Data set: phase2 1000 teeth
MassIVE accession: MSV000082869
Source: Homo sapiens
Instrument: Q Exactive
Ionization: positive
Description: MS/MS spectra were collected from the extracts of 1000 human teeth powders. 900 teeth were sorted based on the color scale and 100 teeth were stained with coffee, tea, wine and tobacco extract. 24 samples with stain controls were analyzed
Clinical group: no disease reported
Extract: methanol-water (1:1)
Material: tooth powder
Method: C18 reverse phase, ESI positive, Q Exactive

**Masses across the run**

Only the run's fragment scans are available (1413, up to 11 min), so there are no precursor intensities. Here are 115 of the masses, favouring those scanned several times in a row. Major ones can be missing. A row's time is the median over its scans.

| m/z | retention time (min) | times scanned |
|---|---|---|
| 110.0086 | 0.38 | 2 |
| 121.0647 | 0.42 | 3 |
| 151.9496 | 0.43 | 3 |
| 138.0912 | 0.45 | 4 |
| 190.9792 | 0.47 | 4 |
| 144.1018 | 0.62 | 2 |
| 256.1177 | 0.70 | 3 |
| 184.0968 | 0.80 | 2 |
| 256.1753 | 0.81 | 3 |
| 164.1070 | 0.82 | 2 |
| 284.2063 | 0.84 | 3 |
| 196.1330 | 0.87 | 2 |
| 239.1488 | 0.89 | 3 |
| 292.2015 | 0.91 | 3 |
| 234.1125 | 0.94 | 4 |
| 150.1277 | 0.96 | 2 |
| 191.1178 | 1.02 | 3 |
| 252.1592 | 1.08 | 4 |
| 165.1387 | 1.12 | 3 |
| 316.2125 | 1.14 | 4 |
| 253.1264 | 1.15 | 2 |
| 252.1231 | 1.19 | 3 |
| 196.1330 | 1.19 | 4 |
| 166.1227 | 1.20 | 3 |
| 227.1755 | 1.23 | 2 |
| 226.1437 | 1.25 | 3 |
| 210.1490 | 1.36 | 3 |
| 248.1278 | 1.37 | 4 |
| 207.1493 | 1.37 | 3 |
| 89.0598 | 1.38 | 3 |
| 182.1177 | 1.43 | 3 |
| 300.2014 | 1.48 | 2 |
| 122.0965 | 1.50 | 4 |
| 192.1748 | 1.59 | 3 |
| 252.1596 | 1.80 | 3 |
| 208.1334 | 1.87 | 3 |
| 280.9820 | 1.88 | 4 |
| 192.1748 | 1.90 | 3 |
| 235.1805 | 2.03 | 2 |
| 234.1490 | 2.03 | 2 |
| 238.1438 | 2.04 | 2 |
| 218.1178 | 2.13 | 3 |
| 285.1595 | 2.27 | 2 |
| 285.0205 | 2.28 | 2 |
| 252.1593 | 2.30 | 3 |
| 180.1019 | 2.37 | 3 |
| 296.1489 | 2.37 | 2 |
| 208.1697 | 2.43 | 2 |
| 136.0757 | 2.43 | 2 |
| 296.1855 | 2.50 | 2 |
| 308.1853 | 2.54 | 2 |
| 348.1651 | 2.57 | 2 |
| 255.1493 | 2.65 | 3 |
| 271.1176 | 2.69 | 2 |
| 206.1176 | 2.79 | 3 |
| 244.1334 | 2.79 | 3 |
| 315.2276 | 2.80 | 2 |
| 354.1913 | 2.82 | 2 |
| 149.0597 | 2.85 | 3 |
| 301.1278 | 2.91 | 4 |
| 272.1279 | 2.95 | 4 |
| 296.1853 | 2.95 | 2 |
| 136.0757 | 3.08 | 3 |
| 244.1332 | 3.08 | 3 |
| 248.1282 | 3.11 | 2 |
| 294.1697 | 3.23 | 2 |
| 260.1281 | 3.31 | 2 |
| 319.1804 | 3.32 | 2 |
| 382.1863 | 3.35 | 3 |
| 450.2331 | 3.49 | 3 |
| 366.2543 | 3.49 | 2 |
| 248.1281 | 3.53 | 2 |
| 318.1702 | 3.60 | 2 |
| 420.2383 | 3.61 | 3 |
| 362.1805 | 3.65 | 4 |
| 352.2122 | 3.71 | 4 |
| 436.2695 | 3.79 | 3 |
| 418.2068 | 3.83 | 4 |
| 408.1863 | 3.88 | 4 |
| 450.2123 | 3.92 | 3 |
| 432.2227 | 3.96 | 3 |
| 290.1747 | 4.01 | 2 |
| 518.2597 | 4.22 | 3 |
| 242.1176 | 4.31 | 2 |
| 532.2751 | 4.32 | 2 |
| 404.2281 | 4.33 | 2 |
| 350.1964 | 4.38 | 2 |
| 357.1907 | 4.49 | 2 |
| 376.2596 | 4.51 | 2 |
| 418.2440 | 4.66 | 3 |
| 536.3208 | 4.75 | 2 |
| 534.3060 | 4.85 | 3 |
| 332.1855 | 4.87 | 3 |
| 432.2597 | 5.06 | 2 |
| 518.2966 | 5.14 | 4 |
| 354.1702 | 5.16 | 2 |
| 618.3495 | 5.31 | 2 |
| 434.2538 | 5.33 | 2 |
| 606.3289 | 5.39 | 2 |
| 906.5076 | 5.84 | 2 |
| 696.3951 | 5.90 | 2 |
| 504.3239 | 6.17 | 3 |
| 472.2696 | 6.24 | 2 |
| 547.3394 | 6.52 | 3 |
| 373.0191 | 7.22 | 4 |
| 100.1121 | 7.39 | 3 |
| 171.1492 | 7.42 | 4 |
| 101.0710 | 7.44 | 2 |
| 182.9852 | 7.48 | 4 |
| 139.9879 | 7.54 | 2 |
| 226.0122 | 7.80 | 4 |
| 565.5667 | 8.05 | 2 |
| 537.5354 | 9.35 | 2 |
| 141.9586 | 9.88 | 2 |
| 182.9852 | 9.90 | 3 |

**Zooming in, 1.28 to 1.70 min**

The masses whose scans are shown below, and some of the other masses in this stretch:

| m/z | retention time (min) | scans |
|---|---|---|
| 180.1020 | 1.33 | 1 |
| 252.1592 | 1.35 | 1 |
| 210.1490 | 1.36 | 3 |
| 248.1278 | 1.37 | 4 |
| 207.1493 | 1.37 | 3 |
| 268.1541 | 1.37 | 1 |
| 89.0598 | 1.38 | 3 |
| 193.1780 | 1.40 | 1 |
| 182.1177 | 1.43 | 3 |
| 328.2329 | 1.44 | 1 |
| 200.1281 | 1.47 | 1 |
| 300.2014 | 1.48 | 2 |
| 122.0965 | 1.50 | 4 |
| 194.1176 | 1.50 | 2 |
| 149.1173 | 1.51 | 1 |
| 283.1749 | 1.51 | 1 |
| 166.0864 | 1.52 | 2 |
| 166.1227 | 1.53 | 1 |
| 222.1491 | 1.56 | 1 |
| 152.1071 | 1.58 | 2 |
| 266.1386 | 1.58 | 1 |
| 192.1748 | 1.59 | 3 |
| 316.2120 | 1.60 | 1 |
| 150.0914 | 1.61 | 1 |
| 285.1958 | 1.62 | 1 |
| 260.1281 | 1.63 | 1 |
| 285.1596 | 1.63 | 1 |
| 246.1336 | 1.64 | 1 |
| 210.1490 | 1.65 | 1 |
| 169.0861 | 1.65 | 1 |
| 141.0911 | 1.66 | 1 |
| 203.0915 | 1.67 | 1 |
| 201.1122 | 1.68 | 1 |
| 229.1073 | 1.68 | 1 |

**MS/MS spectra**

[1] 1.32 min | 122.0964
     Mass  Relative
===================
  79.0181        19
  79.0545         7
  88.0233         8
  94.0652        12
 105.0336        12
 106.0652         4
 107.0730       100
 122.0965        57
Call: Ion C8H12N+, likely [M+H]+ of C8H11N; structure open. (p = 0.99).
Structure candidates for C8H11N [M+H]+, most likely first:
2,4-Dimethylaniline, Cc1ccc(N)c(C)c1 (0.13)
N,N-Dimethylaniline, CN(C)c1ccccc1 (0.05)
3,4-Dimethylaniline, Cc1ccc(N)cc1C (0.05)
something else (0.77)
Annotated peaks:
122.0965: C8H12N+ precursor
107.0730: C7H9N+•
106.0652: C7H8N+ (CH4 lost)
94.0652: C6H8N+ (C2H4 lost)
79.0545: C6H7+ (C2H5N lost)

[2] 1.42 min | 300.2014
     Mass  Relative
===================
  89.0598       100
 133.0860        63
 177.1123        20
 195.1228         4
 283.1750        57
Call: Hexaethylene glycol, OCCOCCOCCOCCOCCOCCO; C12H26O7, [M+NH4]+. No standard was run. (p = 0.95). Likely class: Organooxygen compounds.
Structure candidates for C12H26O7 [M+NH4]+, most likely first:
Hexaethylene glycol, OCCOCCOCCOCCOCCOCCO (0.95)
something else (0.05)
Annotated peaks:
283.1750: C12H27O7+ (NH3 lost)
195.1228: C8H19O5+ (piece *OCCOCCOCCOCCO)
133.0860: C6H13O3+ (piece *CCOCCOCCO)
89.0598: C4H9O2+ (piece *CCOCCO)

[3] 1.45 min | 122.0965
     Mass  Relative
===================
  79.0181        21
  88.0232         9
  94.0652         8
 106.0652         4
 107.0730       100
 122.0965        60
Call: Ion C8H12N+, likely [M+H]+ of C8H11N; structure open. (p = 0.99).
Structure candidates for C8H11N [M+H]+, most likely first:
2,4-Dimethylaniline, Cc1ccc(N)c(C)c1 (0.13)
3,4-Dimethylaniline, Cc1ccc(N)cc1C (0.04)
3,5-Xylidine, Cc1cc(C)cc(N)c1 (0.04)
something else (0.79)
Annotated peaks:
122.0965: C8H12N+ precursor
107.0730: C7H9N+•
106.0652: C7H8N+ (CH4 lost)
94.0652: C6H8N+ (C2H4 lost)

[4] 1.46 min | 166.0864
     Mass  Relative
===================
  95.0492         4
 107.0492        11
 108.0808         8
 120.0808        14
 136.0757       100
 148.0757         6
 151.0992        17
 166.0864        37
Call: Ion C9H12NO2+, likely [M+H]+ of C9H11NO2; structure open. (p = 0.74).
Annotated peaks:
166.0864: C9H12NO2+ precursor
148.0757: C9H10NO+ (H2O lost)
136.0757: C8H10NO+ (CH2O lost)
120.0808: C8H10N+ (CH2O2 lost)
108.0808: C7H10N+ (C2H2O2 lost)
107.0492: C7H7O+ (C2H5NO lost)
95.0492: C6H7O+ (C3H5NO lost)

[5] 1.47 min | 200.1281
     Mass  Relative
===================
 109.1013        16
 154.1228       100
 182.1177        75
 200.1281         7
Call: Composition C10H18NO3+; not identified further. (p = 1.00).
Annotated peaks:
200.1281: C10H18NO3+ precursor
182.1177: C10H16NO2+ (H2O lost)
154.1228: C9H16NO+ (CH2O2 lost)
109.1013: C8H13+ (C2H5NO3 lost)

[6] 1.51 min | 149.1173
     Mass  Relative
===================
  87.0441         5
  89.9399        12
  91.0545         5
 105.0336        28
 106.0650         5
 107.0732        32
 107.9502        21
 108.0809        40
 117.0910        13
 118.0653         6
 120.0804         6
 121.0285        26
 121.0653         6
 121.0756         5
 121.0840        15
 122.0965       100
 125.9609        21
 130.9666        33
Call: Ion formula probably C7H17O3+.

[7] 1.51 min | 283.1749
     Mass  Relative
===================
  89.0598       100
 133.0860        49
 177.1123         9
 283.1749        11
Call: Appears at about the same time as scan 2, and together they fit one molecule, C12H26O7, as [M+NH4]+ there and [M+H]+ here. Level 2: Hexaethylene glycol | C12H26O7 | [M+H]+ | C(O)COCCOCCOCCOCCOCCO.
Annotated peaks:
283.1749: C12H27O7+ precursor
177.1123: C8H17O4+ (piece *CCOCCOCCOCCO)
133.0860: C6H13O3+ (piece *CCOCCOCCO)
89.0598: C4H9O2+ (piece *CCOCCO)

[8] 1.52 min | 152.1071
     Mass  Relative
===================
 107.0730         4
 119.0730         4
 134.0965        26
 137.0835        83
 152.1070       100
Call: Composition C9H14NO+; not identified further. (p = 1.00).
Annotated peaks:
152.1070: C9H14NO+ precursor
137.0835: C8H11NO+•
134.0965: C9H12N+ (H2O lost)

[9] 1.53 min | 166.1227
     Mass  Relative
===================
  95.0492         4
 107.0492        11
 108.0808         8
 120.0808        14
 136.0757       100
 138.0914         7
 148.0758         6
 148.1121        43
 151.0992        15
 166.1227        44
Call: Composition C10H16NO+; not identified further. (p = 0.99).
Annotated peaks:
166.1227: C10H16NO+ precursor
151.0992: C9H13NO+•
148.1121: C10H14N+ (H2O lost)
138.0914: C8H12NO+ (C2H4 lost)
136.0757: C8H10NO+ (C2H6 lost)
120.0808: C8H10N+ (C2H6O lost)
108.0808: C7H10N+ (C3H6O lost)
107.0492: C7H7O+ (C3H9N lost)
95.0492: C6H7O+ (C4H9N lost)

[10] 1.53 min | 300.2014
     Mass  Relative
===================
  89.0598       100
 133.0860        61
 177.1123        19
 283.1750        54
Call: Hexaethylene glycol, OCCOCCOCCOCCOCCOCCO; C12H26O7, [M+NH4]+. No standard was run. (p = 0.95). Likely class: Organooxygen compounds.
Structure candidates for C12H26O7 [M+NH4]+, most likely first:
Hexaethylene glycol, OCCOCCOCCOCCOCCOCCO (0.95)
something else (0.05)
Annotated peaks:
283.1750: C12H27O7+ (NH3 lost)
133.0860: C6H13O3+ (piece *CCOCCOCCO)
89.0598: C4H9O2+ (piece *CCOCCO)

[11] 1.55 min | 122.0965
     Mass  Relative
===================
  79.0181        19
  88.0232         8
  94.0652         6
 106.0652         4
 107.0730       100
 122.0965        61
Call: Ion C8H12N+, likely [M+H]+ of C8H11N; structure open. (p = 0.99).
Structure candidates for C8H11N [M+H]+, most likely first:
2,4-Dimethylaniline, Cc1ccc(N)c(C)c1 (0.13)
3,4-Dimethylaniline, Cc1ccc(N)cc1C (0.05)
N,N-Dimethylaniline, CN(C)c1ccccc1 (0.04)
something else (0.78)
Annotated peaks:
122.0965: C8H12N+ precursor
107.0730: C7H9N+•
106.0652: C7H8N+ (CH4 lost)
94.0652: C6H8N+ (C2H4 lost)

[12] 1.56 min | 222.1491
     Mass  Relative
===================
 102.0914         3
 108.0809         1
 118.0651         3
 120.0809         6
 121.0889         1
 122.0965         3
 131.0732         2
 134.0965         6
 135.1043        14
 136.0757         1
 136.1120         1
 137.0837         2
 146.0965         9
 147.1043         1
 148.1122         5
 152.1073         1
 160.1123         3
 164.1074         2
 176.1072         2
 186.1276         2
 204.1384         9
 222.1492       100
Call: Ion formula probably C13H20NO2+. (p = 0.84).
Annotated peaks:
222.1492: C13H20NO2+ precursor
204.1384: C13H18NO+ (H2O lost)
186.1276: C13H16N+ (2 H2O lost)
176.1072: C11H14NO+ (C2H6O lost)
164.1074: C10H14NO+ (C3H6O lost)
160.1123: C11H14N+ (C2H6O2 lost)
152.1073: C9H14NO+ (C4H6O lost)
148.1122: C10H14N+ (C3H6O2 lost)
146.0965: C10H12N+ (C3H8O2 lost)
137.0837: C8H11NO+•
136.1120: C9H14N+ (C4H6O2 lost)
136.0757: C8H10NO+ (C5H10O lost)
135.1043: C9H13N+•
134.0965: C9H12N+ (C4H8O2 lost)
131.0732: C9H9N+•
122.0965: C8H12N+
120.0809: C8H10N+
118.0651: C8H8N+
108.0809: C7H10N+
102.0914: C5H12NO+

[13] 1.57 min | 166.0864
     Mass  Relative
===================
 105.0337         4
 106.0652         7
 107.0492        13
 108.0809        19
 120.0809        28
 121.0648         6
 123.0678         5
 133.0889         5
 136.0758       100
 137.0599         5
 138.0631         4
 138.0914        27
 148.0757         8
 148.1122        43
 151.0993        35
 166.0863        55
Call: Ion C9H12NO2+, likely [M+H]+ of C9H11NO2; structure open. (p = 0.74).
Annotated peaks:
166.0863: C9H12NO2+ precursor
148.0757: C9H10NO+ (H2O lost)
138.0914: C8H12NO+ (CO lost)
137.0599: C8H9O2+ (CH3N lost)
136.0758: C8H10NO+ (CH2O lost)
121.0648: C8H9O+ (CH3NO lost)
120.0809: C8H10N+ (CH2O2 lost)
108.0809: C7H10N+ (C2H2O2 lost)
107.0492: C7H7O+ (C2H5NO lost)
106.0652: C7H8N+ (C2H4O2 lost)
105.0337: C7H5O+ (C2H7NO lost)

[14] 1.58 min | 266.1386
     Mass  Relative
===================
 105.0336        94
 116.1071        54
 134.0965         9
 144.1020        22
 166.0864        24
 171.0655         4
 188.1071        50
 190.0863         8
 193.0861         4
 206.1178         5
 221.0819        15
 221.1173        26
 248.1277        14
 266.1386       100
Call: Composition C14H20NO4+; not identified further. (p = 0.98).
Annotated peaks:
266.1386: C14H20NO4+ precursor
248.1277: C14H18NO3+ (H2O lost)
221.1173: C13H17O3+ (CH3NO lost)
206.1178: C12H16NO2+ (C2H4O2 lost)
193.0861: C11H13O3+ (C3H7NO lost)
190.0863: C11H12NO2+ (C3H8O2 lost)
188.1071: C12H14NO+ (C2H6O3 lost)
171.0655: C8H11O4+ (C6H9N lost)
166.0864: C9H12NO2+
144.1020: C7H14NO2+
134.0965: C9H12N+
116.1071: C6H14NO+
105.0336: C7H5O+

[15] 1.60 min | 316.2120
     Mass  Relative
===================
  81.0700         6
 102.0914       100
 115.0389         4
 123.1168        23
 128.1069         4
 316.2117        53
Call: Ion C16H30NO5+, likely [M+H]+ of C16H29NO5; structure open. (p = 0.91). Likely class: Fatty Acyls.
Structure candidates for C16H29NO5 [M+H]+, most likely first:
COC(=O)CCC(=O)OCCN1C(C)(C)CC(O)CC1(C)C (0.11)
CC1(C)CC(OC(=O)CCCC(=O)O)CC(C)(C)N1CCO (in silico) (0.03)
COC(=O)CCC(=O)OC1CC(C)(C)N(CCO)C(C)(C)C1 (in silico) (0.03)
something else (0.83)
Annotated peaks:
316.2117: C16H30NO5+ precursor
128.1069: C7H14NO+
123.1168: C9H15+
115.0389: C5H7O3+
102.0914: C5H12NO+
81.0700: C6H9+

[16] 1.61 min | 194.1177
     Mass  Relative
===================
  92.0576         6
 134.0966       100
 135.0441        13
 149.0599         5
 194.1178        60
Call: Ion C11H16NO2+, likely [M+H]+ of C11H15NO2; structure open. (p = 0.71).
Annotated peaks:
194.1178: C11H16NO2+ precursor
149.0599: C9H9O2+ (C2H7N lost)
135.0441: C8H7O2+ (C3H9N lost)
134.0966: C9H12N+ (C2H4O2 lost)

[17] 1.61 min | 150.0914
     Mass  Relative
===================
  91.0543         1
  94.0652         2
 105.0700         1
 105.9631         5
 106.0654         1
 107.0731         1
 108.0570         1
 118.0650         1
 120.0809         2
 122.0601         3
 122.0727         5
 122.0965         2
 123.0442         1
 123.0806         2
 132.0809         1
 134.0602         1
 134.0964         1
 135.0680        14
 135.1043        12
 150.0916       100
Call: Composition C9H12NO+; not identified further. (p = 0.99).
Structure candidates for C9H11NO [M+H]+, most likely first:
C=Nc1c(C)cc(O)cc1C (in silico) (0.05)
3-ethyl-4-(methylideneamino)phenol, C=Nc1ccc(O)cc1CC (0.03)
3-ethyl-4-imino-5-methylcyclohexa-2,5-dien-1-one, CCC1=CC(=O)C=C(C)C1=N (0.03)
something else (0.89)
Annotated peaks:
150.0916: C9H12NO+ precursor
135.0680: C8H9NO+•
134.0602: C8H8NO+ (CH4 lost)
132.0809: C9H10N+ (H2O lost)
123.0806: C8H11O+ (HCN lost)
122.0965: C8H12N+ (CO lost)
122.0727: C8H10O+•
122.0601: C7H8NO+ (C2H4 lost)
120.0809: C8H10N+ (CH2O lost)
118.0650: C8H8N+ (CH4O lost)
107.0731: C7H9N+•
106.0654: C7H8N+ (C2H4O lost)
105.0700: C8H9+ (CH3NO lost)
94.0652: C6H8N+ (C3H4O lost)
91.0543: C7H7+ (C2H5NO lost)

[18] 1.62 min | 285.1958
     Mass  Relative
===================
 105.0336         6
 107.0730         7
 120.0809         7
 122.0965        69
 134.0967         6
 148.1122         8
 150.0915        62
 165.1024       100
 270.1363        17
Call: Ion C18H25N2O+, likely [M+H]+ of C18H24N2O; structure open. (p = 0.82).
Annotated peaks:
165.1024: C9H13N2O+
150.0915: C9H12NO+
148.1122: C10H14N+
134.0967: C9H12N+
122.0965: C8H12N+
120.0809: C8H10N+
105.0336: C7H5O+

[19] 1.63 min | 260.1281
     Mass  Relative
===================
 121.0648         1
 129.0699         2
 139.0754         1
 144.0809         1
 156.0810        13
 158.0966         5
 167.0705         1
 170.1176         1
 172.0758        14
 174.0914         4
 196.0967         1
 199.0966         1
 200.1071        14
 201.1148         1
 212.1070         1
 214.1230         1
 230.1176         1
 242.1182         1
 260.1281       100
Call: Composition C15H18NO3+; not identified further. (p = 0.98).
Annotated peaks:
260.1281: C15H18NO3+ precursor
242.1182: C15H16NO2+ (H2O lost)
230.1176: C14H16NO2+ (CH2O lost)
214.1230: C14H16NO+ (CH2O2 lost)
212.1070: C14H14NO+ (CH4O2 lost)
200.1071: C13H14NO+ (C2H4O2 lost)
196.0967: C10H14NO3+ (C5H4 lost)
174.0914: C11H12NO+ (C4H6O2 lost)
172.0758: C11H10NO+ (C4H8O2 lost)
167.0705: C9H11O3+ (C6H7N lost)
158.0966: C11H12N+
156.0810: C11H10N+
144.0809: C10H10N+
139.0754: C8H11O2+
129.0699: C10H9+
121.0648: C8H9O+

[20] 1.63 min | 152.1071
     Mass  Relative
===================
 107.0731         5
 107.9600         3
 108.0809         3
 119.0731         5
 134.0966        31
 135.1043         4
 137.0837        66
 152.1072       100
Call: Ion C9H14NO+, likely [M+H]+ of C9H13NO; structure open. (p = 0.95).
Annotated peaks:
152.1072: C9H14NO+ precursor
137.0837: C8H11NO+•
134.0966: C9H12N+ (H2O lost)
108.0809: C7H10N+ (C2H4O lost)

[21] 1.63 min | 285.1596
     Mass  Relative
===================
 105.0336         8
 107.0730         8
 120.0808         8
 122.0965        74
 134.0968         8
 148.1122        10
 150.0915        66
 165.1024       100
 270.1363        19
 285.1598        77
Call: Composition C17H21N2O2+; not identified further. (p = 0.96).
Structure candidates for C17H20N2O2 [M+H]+, most likely first:
3-(dimethylamino)-N-[(1S)-2-hydroxy-1-phenylethyl]benzamide, CN(C)c1cccc(C(=O)NC(CO)c2ccccc2)c1 (0.32)
something else (0.68)
Annotated peaks:
285.1598: C17H21N2O2+ precursor
270.1363: C16H18N2O2+•
165.1024: C9H13N2O+
150.0915: C9H12NO+
148.1122: C10H14N+
134.0968: C9H12N+
122.0965: C8H12N+
120.0808: C8H10N+
105.0336: C7H5O+

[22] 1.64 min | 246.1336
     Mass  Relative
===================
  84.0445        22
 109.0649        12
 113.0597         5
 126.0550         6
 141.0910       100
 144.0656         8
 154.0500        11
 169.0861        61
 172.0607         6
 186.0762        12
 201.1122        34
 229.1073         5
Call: Composition C11H20NO5+; not identified further. (p = 0.95).
Annotated peaks:
229.1073: C11H17O5+ (NH3 lost)
201.1122: C10H17O4+ (CH3NO lost)
186.0762: C8H12NO4+ (C3H8O lost)
172.0607: C7H10NO4+ (C4H10O lost)
169.0861: C9H13O3+ (C2H7NO2 lost)
141.0910: C8H13O2+
113.0597: C6H9O2+
109.0649: C7H9O+

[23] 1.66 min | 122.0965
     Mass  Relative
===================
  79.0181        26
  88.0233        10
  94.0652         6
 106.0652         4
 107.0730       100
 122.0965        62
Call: Ion C8H12N+, likely [M+H]+ of C8H11N; structure open. (p = 0.99).
Structure candidates for C8H11N [M+H]+, most likely first:
2,4-Dimethylaniline, Cc1ccc(N)c(C)c1 (0.13)
3,4-Dimethylaniline, Cc1ccc(N)cc1C (0.04)
3,5-Xylidine, Cc1cc(C)cc(N)c1 (0.03)
something else (0.80)
Annotated peaks:
122.0965: C8H12N+ precursor
107.0730: C7H9N+•
106.0652: C7H8N+ (CH4 lost)
94.0652: C6H8N+ (C2H4 lost)

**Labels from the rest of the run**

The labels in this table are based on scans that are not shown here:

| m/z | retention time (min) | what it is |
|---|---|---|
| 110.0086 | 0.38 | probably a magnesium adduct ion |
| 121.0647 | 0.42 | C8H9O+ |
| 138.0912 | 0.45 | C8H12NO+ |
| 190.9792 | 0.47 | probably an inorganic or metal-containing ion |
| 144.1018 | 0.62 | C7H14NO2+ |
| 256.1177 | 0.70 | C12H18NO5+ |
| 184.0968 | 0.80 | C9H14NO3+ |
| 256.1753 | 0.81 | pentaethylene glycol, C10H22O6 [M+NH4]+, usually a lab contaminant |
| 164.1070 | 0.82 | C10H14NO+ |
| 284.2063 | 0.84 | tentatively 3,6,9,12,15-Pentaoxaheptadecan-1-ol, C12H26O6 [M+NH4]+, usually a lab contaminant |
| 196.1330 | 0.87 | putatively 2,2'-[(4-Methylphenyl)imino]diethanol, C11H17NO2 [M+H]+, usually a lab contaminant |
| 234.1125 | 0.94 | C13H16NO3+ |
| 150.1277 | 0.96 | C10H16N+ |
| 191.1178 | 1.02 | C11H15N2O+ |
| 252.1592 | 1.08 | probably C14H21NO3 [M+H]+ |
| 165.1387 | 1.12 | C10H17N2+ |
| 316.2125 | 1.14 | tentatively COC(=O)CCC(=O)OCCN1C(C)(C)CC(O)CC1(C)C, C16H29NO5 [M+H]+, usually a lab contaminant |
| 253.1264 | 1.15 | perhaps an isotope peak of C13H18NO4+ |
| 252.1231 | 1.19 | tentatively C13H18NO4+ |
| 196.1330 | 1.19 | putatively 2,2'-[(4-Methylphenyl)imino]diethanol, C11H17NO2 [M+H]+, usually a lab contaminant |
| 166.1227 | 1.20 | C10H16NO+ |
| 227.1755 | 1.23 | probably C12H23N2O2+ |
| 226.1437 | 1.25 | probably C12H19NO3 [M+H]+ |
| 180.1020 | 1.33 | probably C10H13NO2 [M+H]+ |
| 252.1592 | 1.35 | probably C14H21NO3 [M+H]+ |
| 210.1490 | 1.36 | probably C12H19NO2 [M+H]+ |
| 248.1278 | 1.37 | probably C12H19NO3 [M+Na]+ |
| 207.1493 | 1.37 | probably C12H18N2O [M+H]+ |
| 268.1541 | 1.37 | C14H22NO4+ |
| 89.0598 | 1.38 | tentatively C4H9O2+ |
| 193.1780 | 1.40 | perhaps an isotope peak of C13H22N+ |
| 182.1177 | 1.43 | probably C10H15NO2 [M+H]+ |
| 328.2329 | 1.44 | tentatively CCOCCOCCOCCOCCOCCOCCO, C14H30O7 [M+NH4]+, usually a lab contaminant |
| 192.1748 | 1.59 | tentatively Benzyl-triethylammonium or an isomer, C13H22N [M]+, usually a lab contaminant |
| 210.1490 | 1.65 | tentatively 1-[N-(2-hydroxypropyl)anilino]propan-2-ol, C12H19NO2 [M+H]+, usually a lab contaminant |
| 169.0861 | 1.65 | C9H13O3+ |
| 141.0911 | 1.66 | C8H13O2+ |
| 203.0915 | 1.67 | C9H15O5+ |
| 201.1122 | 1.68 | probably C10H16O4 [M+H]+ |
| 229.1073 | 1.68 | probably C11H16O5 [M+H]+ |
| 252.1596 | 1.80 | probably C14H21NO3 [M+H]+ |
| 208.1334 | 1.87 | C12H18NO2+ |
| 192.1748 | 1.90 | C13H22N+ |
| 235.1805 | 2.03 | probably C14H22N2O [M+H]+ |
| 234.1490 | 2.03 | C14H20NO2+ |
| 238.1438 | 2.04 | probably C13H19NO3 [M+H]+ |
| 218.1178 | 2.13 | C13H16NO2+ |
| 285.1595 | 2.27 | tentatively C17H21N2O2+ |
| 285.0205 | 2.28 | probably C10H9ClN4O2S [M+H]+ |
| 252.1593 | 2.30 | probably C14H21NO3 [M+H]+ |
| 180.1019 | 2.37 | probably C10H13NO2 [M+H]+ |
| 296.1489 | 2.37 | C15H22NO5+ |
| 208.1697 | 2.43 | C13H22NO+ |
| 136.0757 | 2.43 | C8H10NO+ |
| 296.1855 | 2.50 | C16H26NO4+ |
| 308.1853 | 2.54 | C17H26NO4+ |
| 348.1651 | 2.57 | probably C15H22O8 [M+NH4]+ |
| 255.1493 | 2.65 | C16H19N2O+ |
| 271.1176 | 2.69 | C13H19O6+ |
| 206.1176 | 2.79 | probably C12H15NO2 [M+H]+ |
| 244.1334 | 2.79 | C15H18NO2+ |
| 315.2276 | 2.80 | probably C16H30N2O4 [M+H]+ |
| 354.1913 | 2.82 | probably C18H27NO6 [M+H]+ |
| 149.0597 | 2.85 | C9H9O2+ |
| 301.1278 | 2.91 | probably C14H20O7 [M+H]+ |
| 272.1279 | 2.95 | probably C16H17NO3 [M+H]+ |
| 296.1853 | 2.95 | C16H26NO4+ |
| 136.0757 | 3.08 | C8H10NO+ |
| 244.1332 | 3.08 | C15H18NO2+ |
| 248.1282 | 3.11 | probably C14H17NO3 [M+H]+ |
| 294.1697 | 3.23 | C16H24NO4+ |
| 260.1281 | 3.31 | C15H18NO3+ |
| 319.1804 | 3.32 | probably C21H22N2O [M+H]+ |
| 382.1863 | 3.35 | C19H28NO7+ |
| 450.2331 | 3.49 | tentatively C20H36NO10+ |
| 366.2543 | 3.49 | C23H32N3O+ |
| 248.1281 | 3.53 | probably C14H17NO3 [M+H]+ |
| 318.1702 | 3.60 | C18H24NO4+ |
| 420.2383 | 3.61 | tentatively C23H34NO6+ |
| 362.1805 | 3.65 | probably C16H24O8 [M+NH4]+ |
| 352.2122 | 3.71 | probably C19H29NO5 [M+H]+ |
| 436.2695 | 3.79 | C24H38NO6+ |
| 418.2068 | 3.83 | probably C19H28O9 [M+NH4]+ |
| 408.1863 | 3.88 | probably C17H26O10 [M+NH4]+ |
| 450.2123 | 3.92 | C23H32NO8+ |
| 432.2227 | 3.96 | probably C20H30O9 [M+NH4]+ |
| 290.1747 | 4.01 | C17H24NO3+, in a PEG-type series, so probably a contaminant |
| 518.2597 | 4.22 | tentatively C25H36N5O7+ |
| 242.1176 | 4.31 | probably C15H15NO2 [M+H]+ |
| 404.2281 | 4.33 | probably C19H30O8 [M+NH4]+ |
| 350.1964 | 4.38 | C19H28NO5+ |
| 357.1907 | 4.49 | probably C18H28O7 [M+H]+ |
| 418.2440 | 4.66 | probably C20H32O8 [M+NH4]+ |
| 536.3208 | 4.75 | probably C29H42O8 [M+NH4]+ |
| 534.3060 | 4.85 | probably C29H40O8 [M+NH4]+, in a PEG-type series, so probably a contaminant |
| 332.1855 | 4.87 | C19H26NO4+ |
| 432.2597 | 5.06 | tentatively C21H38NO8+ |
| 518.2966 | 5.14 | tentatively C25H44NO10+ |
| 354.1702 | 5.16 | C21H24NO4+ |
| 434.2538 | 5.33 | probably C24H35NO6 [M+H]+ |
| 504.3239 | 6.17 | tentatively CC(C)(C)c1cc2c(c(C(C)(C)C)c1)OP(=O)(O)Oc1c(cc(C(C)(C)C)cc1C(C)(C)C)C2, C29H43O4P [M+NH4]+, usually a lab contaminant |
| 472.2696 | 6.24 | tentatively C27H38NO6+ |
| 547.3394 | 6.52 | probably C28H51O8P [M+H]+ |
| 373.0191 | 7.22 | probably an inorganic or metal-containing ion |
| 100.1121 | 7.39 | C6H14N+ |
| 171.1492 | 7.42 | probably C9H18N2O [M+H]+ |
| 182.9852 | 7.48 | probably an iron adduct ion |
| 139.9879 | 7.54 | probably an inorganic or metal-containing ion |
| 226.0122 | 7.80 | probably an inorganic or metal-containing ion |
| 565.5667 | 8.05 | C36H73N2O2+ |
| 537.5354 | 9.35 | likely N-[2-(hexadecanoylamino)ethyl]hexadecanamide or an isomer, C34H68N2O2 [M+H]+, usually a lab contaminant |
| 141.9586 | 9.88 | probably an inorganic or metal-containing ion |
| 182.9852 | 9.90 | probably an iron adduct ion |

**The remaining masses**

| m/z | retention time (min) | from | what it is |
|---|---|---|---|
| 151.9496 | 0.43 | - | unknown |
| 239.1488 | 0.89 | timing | probably [M+H]+ of the molecule that gives 256.1753 (pentaethylene glycol), usually a lab contaminant |
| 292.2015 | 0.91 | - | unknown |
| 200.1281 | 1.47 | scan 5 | C10H18NO3+ |
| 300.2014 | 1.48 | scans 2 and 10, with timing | probably [M+NH4]+ of the molecule that gives 283.1749 (putatively Hexaethylene glycol), usually a lab contaminant |
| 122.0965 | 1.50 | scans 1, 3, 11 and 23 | probably C8H11N [M+H]+ |
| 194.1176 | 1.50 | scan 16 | probably C11H15NO2 [M+H]+ |
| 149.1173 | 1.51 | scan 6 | tentatively C7H17O3+ |
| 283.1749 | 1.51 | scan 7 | putatively Hexaethylene glycol, C12H26O7 [M+H]+, usually a lab contaminant |
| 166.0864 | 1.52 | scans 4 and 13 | probably C9H11NO2 [M+H]+ |
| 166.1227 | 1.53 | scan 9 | C10H16NO+ |
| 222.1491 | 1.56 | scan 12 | tentatively C13H20NO2+ |
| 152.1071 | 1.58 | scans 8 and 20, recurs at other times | probably C9H13NO [M+H]+ (perhaps background, or a peak's tail) |
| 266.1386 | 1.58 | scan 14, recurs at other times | C14H20NO4+ (perhaps background, or a peak's tail) |
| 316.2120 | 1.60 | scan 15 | probably C16H29NO5 [M+H]+ |
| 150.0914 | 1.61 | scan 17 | C9H12NO+ |
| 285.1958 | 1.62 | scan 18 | probably C18H24N2O [M+H]+ |
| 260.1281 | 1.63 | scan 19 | C15H18NO3+ |
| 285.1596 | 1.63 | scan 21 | C17H21N2O2+ |
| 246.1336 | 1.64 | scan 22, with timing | probably [M+NH4]+ of the molecule that gives 229.1073 (C11H16O5) |
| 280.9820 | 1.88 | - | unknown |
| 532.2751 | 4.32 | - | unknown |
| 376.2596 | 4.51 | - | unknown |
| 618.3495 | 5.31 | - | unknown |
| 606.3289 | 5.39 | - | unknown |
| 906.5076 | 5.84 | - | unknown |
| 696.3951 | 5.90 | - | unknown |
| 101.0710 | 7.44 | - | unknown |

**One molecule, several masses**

- At 0.81 min, 2 masses probably come from one molecule, pentaethylene glycol (C10H22O6), usually a lab contaminant: 256.1753 [M+NH4]+ and 239.1488 [M+H]+.
- At 1.51 min, 2 masses probably come from one molecule, putatively Hexaethylene glycol (C12H26O7), usually a lab contaminant: 283.1749 [M+H]+ and 300.2014 [M+NH4]+.
- At 1.68 min, 2 masses probably come from one molecule, C11H16O5: 229.1073 [M+H]+ and 246.1336 [M+NH4]+.